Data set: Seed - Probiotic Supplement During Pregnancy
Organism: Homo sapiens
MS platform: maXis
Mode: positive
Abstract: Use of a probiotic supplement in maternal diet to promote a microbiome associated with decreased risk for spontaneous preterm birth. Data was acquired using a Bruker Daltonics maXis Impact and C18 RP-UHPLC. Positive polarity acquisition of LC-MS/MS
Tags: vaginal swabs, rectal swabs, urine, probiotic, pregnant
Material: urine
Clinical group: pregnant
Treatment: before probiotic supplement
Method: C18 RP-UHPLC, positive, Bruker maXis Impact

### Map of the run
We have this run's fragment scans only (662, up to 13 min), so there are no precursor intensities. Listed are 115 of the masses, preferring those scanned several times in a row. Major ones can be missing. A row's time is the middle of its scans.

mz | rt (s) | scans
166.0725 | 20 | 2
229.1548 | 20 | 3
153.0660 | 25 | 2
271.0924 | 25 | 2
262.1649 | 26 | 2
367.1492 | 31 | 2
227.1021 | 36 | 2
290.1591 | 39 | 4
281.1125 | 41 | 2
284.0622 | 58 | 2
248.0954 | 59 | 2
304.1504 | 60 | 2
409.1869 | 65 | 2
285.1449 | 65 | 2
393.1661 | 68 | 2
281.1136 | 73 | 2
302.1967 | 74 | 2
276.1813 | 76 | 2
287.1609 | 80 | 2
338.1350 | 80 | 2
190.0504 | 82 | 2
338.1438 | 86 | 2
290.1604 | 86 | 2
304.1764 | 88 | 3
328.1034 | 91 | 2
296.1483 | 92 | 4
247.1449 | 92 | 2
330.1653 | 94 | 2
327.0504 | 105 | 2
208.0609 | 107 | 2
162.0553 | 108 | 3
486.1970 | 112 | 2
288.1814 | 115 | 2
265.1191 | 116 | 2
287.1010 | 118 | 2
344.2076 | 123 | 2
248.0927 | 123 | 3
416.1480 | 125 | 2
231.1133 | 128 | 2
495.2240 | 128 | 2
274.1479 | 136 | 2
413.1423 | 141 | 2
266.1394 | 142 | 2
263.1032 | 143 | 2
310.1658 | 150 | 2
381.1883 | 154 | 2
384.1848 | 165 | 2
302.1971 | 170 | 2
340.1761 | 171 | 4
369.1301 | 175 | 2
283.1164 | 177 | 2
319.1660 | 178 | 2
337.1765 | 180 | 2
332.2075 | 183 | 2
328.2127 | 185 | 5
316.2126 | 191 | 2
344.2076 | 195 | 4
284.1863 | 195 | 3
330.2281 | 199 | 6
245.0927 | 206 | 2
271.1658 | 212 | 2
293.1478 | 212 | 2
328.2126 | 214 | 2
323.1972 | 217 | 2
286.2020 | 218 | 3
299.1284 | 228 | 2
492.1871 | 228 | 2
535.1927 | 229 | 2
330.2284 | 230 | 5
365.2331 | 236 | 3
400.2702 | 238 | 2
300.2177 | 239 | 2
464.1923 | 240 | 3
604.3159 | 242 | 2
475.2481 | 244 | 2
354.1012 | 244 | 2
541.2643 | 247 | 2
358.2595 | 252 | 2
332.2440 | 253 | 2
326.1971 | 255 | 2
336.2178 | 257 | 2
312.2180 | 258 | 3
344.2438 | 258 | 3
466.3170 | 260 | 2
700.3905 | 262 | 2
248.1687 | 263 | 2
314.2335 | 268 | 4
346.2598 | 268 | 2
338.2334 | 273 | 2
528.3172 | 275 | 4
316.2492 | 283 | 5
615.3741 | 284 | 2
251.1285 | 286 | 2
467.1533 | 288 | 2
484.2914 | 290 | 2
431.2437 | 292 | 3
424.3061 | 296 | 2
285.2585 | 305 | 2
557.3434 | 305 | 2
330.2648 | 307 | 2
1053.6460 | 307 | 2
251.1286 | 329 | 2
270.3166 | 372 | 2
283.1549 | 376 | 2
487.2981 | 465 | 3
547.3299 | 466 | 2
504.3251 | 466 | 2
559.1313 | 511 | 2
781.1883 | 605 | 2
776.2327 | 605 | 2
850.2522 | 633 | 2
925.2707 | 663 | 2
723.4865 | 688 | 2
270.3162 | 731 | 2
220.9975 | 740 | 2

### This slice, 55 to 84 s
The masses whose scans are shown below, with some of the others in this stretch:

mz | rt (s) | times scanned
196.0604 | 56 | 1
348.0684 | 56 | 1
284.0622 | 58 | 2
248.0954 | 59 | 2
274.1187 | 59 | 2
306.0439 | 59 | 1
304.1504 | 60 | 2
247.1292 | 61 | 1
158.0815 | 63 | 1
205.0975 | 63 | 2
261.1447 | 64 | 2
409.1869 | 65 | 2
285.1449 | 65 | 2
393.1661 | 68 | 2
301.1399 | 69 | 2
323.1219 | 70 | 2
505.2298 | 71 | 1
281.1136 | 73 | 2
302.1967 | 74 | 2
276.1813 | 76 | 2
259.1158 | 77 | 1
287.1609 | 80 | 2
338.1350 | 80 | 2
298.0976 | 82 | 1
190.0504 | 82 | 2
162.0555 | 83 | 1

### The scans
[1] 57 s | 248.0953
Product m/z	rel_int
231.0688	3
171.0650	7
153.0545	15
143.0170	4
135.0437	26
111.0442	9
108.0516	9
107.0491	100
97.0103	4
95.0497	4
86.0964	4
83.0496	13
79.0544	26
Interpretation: Ion formula probably C10H18NO4S+.
Annotated peaks: 171.0650 C8H11O4+ (C2H7NS lost); 153.0545 C8H9O3+; 135.0437 C8H7O2+; 111.0442 C6H7O2+; 107.0491 C7H7O+; 97.0103 C5H5S+; 95.0497 C6H7O+; 83.0496 C5H7O+; 79.0544 C6H7+

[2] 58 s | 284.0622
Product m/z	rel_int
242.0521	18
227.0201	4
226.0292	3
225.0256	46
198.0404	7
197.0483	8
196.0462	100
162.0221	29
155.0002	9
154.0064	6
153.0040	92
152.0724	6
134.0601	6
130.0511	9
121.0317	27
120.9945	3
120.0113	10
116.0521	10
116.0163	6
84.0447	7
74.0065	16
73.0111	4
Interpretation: Ion C9H18NO5S2+, likely [M+H]+ of C9H17NO5S2; structure open. Class: Carboxylic acids and derivatives.
Possible structures for C9H17NO5S2 [M+H]+ (probability): CC(=O)NC(CSCCCS(C)(=O)=O)C(=O)O (in silico): 0.17; not listed: 0.83
Annotated peaks: 242.0521 C7H16NO4S2+ (C2H2O lost); 225.0256 C7H13O4S2+ (C2H5NO lost); 196.0462 C6H14NO2S2+ (C3H4O3 lost); 162.0221 C5H8NO3S+; 153.0040 C4H9O2S2+; 134.0601 C8H8NO+; 130.0511 C5H8NO3+; 121.0317 C4H9O2S+; 120.0113 C3H6NO2S+; 116.0163 C4H6NOS+; 84.0447 C4H6NO+; 74.0065 C2H4NS+; 73.0111 C3H5S+

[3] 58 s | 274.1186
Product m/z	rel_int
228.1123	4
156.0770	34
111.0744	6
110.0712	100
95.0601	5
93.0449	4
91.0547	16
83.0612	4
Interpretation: C14H15N3O3, [M+H]+, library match (level 2). SMILES O=C(Cc1ccccc1)NC(Cc1cnc[nH]1)C(=O)O.
Annotated peaks: 156.0770 C6H10N3O2+; 110.0712 C5H8N3+ histidine immonium; 95.0601 C5H7N2+; 93.0449 C5H5N2+; 91.0547 C7H7+ benzyl/tropylium; 83.0612 C4H7N2+

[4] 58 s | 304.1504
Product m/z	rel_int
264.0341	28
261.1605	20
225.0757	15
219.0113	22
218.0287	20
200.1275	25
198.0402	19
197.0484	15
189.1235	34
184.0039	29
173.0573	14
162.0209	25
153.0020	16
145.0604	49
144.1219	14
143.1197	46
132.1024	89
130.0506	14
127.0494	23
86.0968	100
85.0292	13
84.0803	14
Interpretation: Ion C12H22N3O6+, likely [M+H]+ of C12H21N3O6; structure open.

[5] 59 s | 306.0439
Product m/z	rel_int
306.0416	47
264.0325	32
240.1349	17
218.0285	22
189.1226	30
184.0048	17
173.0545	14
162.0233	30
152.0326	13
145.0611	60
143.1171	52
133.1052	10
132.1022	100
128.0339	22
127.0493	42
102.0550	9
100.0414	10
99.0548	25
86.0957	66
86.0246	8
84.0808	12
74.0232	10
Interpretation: Comes out with scan 2, and together they fit one molecule, C9H17NO5S2, as [M+H]+ there and [M+Na]+ here. The ion is then C9H17NNaO5S2+.
Annotated peaks: 306.0416 precursor; 218.0285 C6H13NNaO2S2+ (C3H4O3 lost); 184.0048 C5H7NNaO3S+; 162.0233 C5H8NO3S+; 152.0326 C5H7NNaO3+; 132.1022 C6H14NO2+; 128.0339 C5H6NO3+; 102.0550 C4H8NO2+; 86.0957 C5H12N+; 86.0246 C3H4NO2+; 84.0808 C5H10N+; 74.0232 C2H4NO2+

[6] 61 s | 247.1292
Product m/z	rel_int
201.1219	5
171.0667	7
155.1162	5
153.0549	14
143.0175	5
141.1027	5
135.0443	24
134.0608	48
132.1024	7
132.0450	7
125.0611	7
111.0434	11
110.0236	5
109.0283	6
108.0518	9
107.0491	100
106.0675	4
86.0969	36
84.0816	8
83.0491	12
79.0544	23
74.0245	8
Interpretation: Ion formula probably C10H19N2O5+.
Annotated peaks: 153.0549 C8H9O3+; 141.1027 C7H13N2O+; 135.0443 C8H7O2+; 134.0608 C8H8NO+; 132.1024 C6H14NO2+; 132.0450 C8H6NO+; 111.0434 C6H7O2+; 110.0236 C5H4NO2+; 109.0283 C6H5O2+; 107.0491 C7H7O+; 86.0969 C5H12N+; 84.0816 C5H10N+; 83.0491 C5H7O+; 79.0544 C6H7+; 74.0245 C2H4NO2+

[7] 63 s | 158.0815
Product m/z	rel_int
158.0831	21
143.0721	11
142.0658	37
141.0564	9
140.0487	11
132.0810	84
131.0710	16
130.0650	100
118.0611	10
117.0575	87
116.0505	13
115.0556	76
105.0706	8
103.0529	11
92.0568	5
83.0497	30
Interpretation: Neutral losses: C2H5NO2 to 83.0497. Fragments with one fitting formula: 105.0706 C8H9+, 83.0497 C5H7O+.

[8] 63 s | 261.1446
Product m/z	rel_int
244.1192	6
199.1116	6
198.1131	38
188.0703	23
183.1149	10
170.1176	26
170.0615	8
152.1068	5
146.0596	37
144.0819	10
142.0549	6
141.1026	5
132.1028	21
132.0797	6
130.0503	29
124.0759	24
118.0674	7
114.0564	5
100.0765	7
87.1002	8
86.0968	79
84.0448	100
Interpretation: [M+H]+ of C11H20N2O5; a weak lead is gamma-Glutamylleucine, CC(C)CC(NC(=O)CCC(N)C(=O)O)C(=O)O or something close to it. Class: Carboxylic acids and derivatives.
Possible structures for C11H20N2O5 [M+H]+ (probability): gamma-Glutamylleucine, CC(C)CC(NC(=O)CCC(N)C(=O)O)C(=O)O: 0.10; gamma-Glu-Ile, CCC(C)C(NC(=O)CCC(N)C(=O)O)C(=O)O: 0.06; not listed: 0.84
Annotated peaks: 244.1192 C11H18NO5+ (NH3 lost); 198.1131 C10H16NO3+ (CH5NO2 lost); 170.1176 C9H16NO2+ (C2H5NO3 lost); 152.1068 C9H14NO+; 146.0596 C9H8NO+; 144.0819 C10H10N+; 141.1026 C7H13N2O+; 132.1028 C6H14NO2+; 130.0503 C5H8NO3+; 124.0759 C7H10NO+; 100.0765 C5H10NO+; 86.0968 C5H12N+; 84.0448 C4H6NO+

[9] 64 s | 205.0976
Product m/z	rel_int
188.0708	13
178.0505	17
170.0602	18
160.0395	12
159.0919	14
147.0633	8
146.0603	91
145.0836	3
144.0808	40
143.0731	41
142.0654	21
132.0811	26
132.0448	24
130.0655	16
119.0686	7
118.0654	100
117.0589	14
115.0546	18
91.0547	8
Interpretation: [M+H]+, C11H12N2O2, NC(Cc1c[nH]c2ccccc12)C(=O)O, Tryptophan [level 2] No standard was run, so an isomer is possible. (Organoheterocyclic compounds > Indoles and derivatives).
Annotated peaks: 188.0708 C11H10NO2+ (NH3 lost); 170.0602 C11H8NO+ (H2O + NH3 lost); 159.0919 C10H11N2+ tryptophan immonium; 146.0603 C9H8NO+ (C2H5NO lost); 144.0808 C10H10N+ (CH3NO2 lost); 143.0731 C10H9N+•; 142.0654 C10H8N+ (CH5NO2 lost); 132.0811 C9H10N+ (C2H3NO2 lost); 130.0655 C9H8N+ indolylmethyl (quinolinium); 118.0654 C8H8N+ (C3H5NO2 lost); 115.0546 C9H7+ (C2H6N2O2 lost); 91.0547 C7H7+

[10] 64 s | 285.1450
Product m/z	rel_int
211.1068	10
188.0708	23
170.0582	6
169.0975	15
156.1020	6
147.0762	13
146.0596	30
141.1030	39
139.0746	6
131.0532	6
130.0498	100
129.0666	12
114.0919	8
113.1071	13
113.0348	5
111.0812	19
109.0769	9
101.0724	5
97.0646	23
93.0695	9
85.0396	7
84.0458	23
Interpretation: Ion formula probably C13H21N2O5+.
Annotated peaks: 188.0708 C11H10NO2+; 169.0975 C8H13N2O2+; 156.1020 C8H14NO2+; 147.0762 C5H11N2O3+; 146.0596 C9H8NO+; 141.1030 C7H13N2O+; 130.0498 C5H8NO3+; 129.0666 C5H9N2O2+; 114.0919 C6H12NO+; 113.1071 C6H13N2+; 113.0348 C4H5N2O2+; 111.0812 C7H11O+; 109.0769 C6H9N2+; 97.0646 C6H9O+; 93.0695 C7H9+; 85.0396 C3H5N2O+

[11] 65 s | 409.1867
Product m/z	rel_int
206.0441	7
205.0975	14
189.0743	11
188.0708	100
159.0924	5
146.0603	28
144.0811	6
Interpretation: Ion formula C22H25N4O4+; adduct and structure open. Class: Indoles and derivatives.
Annotated peaks: 205.0975 C11H13N2O2+; 188.0708 C11H10NO2+; 159.0924 C10H11N2+; 146.0603 C9H8NO+; 144.0811 C10H10N+

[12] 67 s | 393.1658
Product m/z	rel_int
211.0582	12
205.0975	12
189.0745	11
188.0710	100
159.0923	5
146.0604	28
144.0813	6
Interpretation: Fragments with one fitting formula: 159.0923 C10H11N2+, 144.0813 C10H10N+.

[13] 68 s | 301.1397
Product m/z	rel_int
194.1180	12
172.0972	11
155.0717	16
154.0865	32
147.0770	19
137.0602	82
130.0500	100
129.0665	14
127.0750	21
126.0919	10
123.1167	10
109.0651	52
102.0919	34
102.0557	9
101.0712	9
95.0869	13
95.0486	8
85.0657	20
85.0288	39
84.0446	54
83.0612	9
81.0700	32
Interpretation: Ion C13H21N2O6+, likely [M+H]+ of C13H20N2O6; structure open. Class: Carboxylic acids and derivatives.
Annotated peaks: 194.1180 C11H16NO2+; 172.0972 C8H14NO3+; 154.0865 C8H12NO2+; 147.0770 C5H11N2O3+; 137.0602 C8H9O2+; 130.0500 C5H8NO3+; 129.0665 C5H9N2O2+; 127.0750 C7H11O2+; 126.0919 C7H12NO+; 123.1167 C9H15+; 109.0651 C7H9O+; 102.0919 C5H12NO+; 102.0557 C4H8NO2+; 101.0712 C4H9N2O+; 95.0486 C6H7O+; 85.0657 C5H9O+; 85.0288 C4H5O2+; 84.0446 C4H6NO+; 83.0612 C4H7N2+; 81.0700 C6H9+

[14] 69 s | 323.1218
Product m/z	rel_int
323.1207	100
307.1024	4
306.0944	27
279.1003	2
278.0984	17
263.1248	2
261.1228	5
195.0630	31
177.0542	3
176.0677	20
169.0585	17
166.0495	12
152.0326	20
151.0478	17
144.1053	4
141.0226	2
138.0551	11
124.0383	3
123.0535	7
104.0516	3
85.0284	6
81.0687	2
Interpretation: Elutes with scan 13, and the two masses fit one molecule, C13H20N2O6, as [M+H]+ there and [M+Na]+ here. The ion is then C13H20N2NaO6+.
Annotated peaks: 323.1207 precursor; 307.1024 C13H18NNaO6+•; 306.0944 C13H17NNaO6+ (NH3 lost); 263.1248 C10H19N2O6+ (C3HNa lost); 261.1228 C12H18N2NaO3+ (CH2O3 lost); 195.0630 C8H12NaO4+; 177.0542 C10H9O3+; 169.0585 C5H10N2NaO3+; 166.0495 C8H8NO3+; 152.0326 C5H7NNaO3+; 151.0478 C5H8N2NaO2+; 138.0551 C7H8NO2+; 123.0535 C4H8N2NaO+; 85.0284 C4H5O2+

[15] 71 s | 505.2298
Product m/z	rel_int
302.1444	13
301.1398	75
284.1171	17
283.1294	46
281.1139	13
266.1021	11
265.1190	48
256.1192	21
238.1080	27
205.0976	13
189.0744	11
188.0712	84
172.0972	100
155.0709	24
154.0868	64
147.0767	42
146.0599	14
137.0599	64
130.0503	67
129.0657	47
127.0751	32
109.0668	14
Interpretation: Ion C24H33N4O8+, likely [M+H]+ of C24H32N4O8; structure open. Class: Carboxylic acids and derivatives.
Annotated peaks: 301.1398 C13H21N2O6+; 284.1171 C16H16N2O3+•; 283.1294 C13H19N2O5+; 281.1139 C13H17N2O5+; 265.1190 C13H17N2O4+; 256.1192 C12H18NO5+; 238.1080 C12H16NO4+; 205.0976 C11H13N2O2+; 188.0712 C11H10NO2+; 172.0972 C8H14NO3+; 155.0709 C8H11O3+; 154.0868 C8H12NO2+; 147.0767 C5H11N2O3+; 146.0599 C9H8NO+; 137.0599 C8H9O2+; 130.0503 C5H8NO3+; 129.0657 C5H9N2O2+; 127.0751 C7H11O2+

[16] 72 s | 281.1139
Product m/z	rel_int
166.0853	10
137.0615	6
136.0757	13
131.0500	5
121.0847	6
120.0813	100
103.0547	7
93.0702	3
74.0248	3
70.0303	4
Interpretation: [M+H]+ of C13H16N2O5; best candidate, uncertain: beta-aspartyl-phenylalanine, NC(CC(=O)NC(Cc1ccccc1)C(=O)O)C(=O)O.
Possible structures for C13H16N2O5 [M+H]+ (probability): beta-aspartyl-phenylalanine, NC(CC(=O)NC(Cc1ccccc1)C(=O)O)C(=O)O: 0.52; Asp-Phe, NC(CC(=O)O)C(=O)NC(Cc1ccccc1)C(=O)O: 0.06; not listed: 0.42
Annotated peaks: 136.0757 C8H10NO+; 131.0500 C9H7O+; 120.0813 C8H10N+; 103.0547 C8H7+

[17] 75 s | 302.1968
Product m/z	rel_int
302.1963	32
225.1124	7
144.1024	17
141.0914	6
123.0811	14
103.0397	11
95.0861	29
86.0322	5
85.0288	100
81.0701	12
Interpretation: acylcarnitine; CAR 8:1;O; C15H27NO5; [M+H]+. Only the carbons, unsaturation and extra oxygens of the chain are known.
Annotated peaks: 302.1963 precursor; 225.1124 C12H17O4+; 144.1024 C7H14NO2+; 141.0914 C8H13O2+; 123.0811 C8H11O+; 103.0397 C4H7O3+; 95.0861 C7H11+; 85.0288 C4H5O2+; 81.0701 C6H9+

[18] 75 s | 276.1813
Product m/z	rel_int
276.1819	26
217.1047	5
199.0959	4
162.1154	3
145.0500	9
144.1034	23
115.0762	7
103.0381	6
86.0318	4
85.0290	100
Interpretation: CAR 6:0;O, C13H25NO5, [M+H]+; acylcarnitine by its class-specific fragments.
Annotated peaks: 276.1819 precursor; 145.0500 C6H9O4+; 115.0762 C6H11O2+; 85.0290 C4H5O2+

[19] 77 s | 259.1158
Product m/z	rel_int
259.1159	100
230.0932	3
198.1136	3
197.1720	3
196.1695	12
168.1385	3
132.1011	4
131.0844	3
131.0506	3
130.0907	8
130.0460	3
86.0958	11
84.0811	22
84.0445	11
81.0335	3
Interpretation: Fragments with one fitting formula: 84.0811 C5H10N+, 84.0445 C4H6NO+, 81.0335 C5H5O+.

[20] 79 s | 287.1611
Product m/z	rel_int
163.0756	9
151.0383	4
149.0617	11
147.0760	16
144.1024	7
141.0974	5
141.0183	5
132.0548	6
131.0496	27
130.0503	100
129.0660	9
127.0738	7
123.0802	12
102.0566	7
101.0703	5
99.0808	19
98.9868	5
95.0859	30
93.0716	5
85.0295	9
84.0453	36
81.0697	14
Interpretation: Ion C13H23N2O5+, likely [M+H]+ of C13H22N2O5; structure open. Class: Carboxylic acids and derivatives.
Annotated peaks: 163.0756 C10H11O2+; 147.0760 C5H11N2O3+; 144.1024 C7H14NO2+; 141.0183 C6H5O4+; 131.0496 C9H7O+; 130.0503 C5H8NO3+; 129.0660 C5H9N2O2+; 123.0802 C8H11O+; 101.0703 C4H9N2O+; 99.0808 C6H11O+; 95.0859 C7H11+; 85.0295 C4H5O2+; 84.0453 C4H6NO+; 81.0697 C6H9+

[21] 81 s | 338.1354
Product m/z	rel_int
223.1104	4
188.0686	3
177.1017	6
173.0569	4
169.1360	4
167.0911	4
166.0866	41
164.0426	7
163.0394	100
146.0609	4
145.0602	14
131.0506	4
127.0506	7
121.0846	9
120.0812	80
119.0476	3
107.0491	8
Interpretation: Likely Asp-Gly-Phe, NC(CC(=O)O)C(=O)NCC(=O)NC(Cc1ccccc1)C(=O)O or a close isomer (C15H19N3O6, [M+H]+).
Annotated peaks: 173.0569 C6H9N2O4+; 166.0866 C9H12NO2+; 163.0394 C9H7O3+; 127.0506 C5H7N2O2+; 120.0812 C8H10N+; 107.0491 C7H7O+

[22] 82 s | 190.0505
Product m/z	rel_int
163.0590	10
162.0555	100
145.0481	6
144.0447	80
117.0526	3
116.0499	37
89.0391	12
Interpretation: [M+H]+ of Kynurenic acid (C10H7NO3); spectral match. c1cccc2c(=O)cc(C(=O)O)[nH]c12. Class: Organoheterocyclic compounds > Quinolines and derivatives.
Annotated peaks: 162.0555 C9H8NO2+ (CO lost); 144.0447 C9H6NO+ (CH2O2 lost); 116.0499 C8H6N+ (C2H2O3 lost); 89.0391 C7H5+

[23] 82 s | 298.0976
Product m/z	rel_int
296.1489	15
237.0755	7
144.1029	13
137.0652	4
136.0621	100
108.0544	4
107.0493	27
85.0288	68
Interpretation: [M+H]+ of C11H15N5O3S; a weak lead is 5'-methylthioadenosine, CSCC1OC(n2cnc3c(N)ncnc32)C(O)C1O or something close to it.
Possible structures for C11H15N5O3S [M+H]+ (probability): 5'-methylthioadenosine, CSCC1OC(n2cnc3c(N)ncnc32)C(O)C1O: 0.22; CCSC1OC(n2cnc3c(N)ncnc32)C(O)C1O (in silico): 0.03; not listed: 0.75
Annotated peaks: 144.1029 C7H14NO2+; 136.0621 C5H6N5+; 107.0493 C7H7O+; 85.0288 C4H5O2+

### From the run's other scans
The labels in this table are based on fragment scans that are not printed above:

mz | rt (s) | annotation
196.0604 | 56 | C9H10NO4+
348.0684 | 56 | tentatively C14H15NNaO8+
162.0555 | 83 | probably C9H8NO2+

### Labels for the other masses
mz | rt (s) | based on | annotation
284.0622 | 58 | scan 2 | probably C9H17NO5S2 [M+H]+
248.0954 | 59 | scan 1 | tentatively C10H18NO4S+
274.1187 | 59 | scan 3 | putatively O=C(Cc1ccccc1)NC(Cc1cnc[nH]1)C(=O)O, C14H15N3O3 [M+H]+
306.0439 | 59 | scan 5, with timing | probably [M+Na]+ of the molecule that gives 284.0622 (C9H17NO5S2)
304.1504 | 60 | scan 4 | probably C12H21N3O6 [M+H]+
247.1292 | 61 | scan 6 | tentatively C10H19N2O5+
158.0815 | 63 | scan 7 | unknown
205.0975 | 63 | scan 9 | putatively Tryptophan, C11H12N2O2 [M+H]+
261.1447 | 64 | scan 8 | tentatively gamma-Glutamylleucine or an isomer, C11H20N2O5 [M+H]+
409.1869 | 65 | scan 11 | C22H25N4O4+
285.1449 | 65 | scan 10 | tentatively C13H21N2O5+
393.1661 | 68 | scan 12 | unknown
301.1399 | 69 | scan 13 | probably C13H20N2O6 [M+H]+
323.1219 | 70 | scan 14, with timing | probably [M+Na]+ of the molecule that gives 301.1399 (C13H20N2O6)
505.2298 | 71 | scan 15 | probably C24H32N4O8 [M+H]+
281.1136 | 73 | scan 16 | tentatively beta-aspartyl-phenylalanine, C13H16N2O5 [M+H]+
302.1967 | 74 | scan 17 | CAR 8:1;O, C15H27NO5 [M+H]+
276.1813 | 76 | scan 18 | CAR 6:0;O, C13H25NO5 [M+H]+
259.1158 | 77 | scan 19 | unknown
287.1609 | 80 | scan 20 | probably C13H22N2O5 [M+H]+
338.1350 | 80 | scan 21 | likely Asp-Gly-Phe or an isomer, C15H19N3O6 [M+H]+
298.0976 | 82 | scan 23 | tentatively 5'-methylthioadenosine or an isomer, C11H15N5O3S [M+H]+
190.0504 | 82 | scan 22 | putatively Kynurenic acid, C10H7NO3 [M+H]+

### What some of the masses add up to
- At 58 s, 2 masses probably come from one molecule, C9H17NO5S2: 284.0622 [M+H]+ and 306.0439 [M+Na]+.
- At 69 s, 2 masses probably come from one molecule, C13H20N2O6: 301.1399 [M+H]+ and 323.1219 [M+Na]+.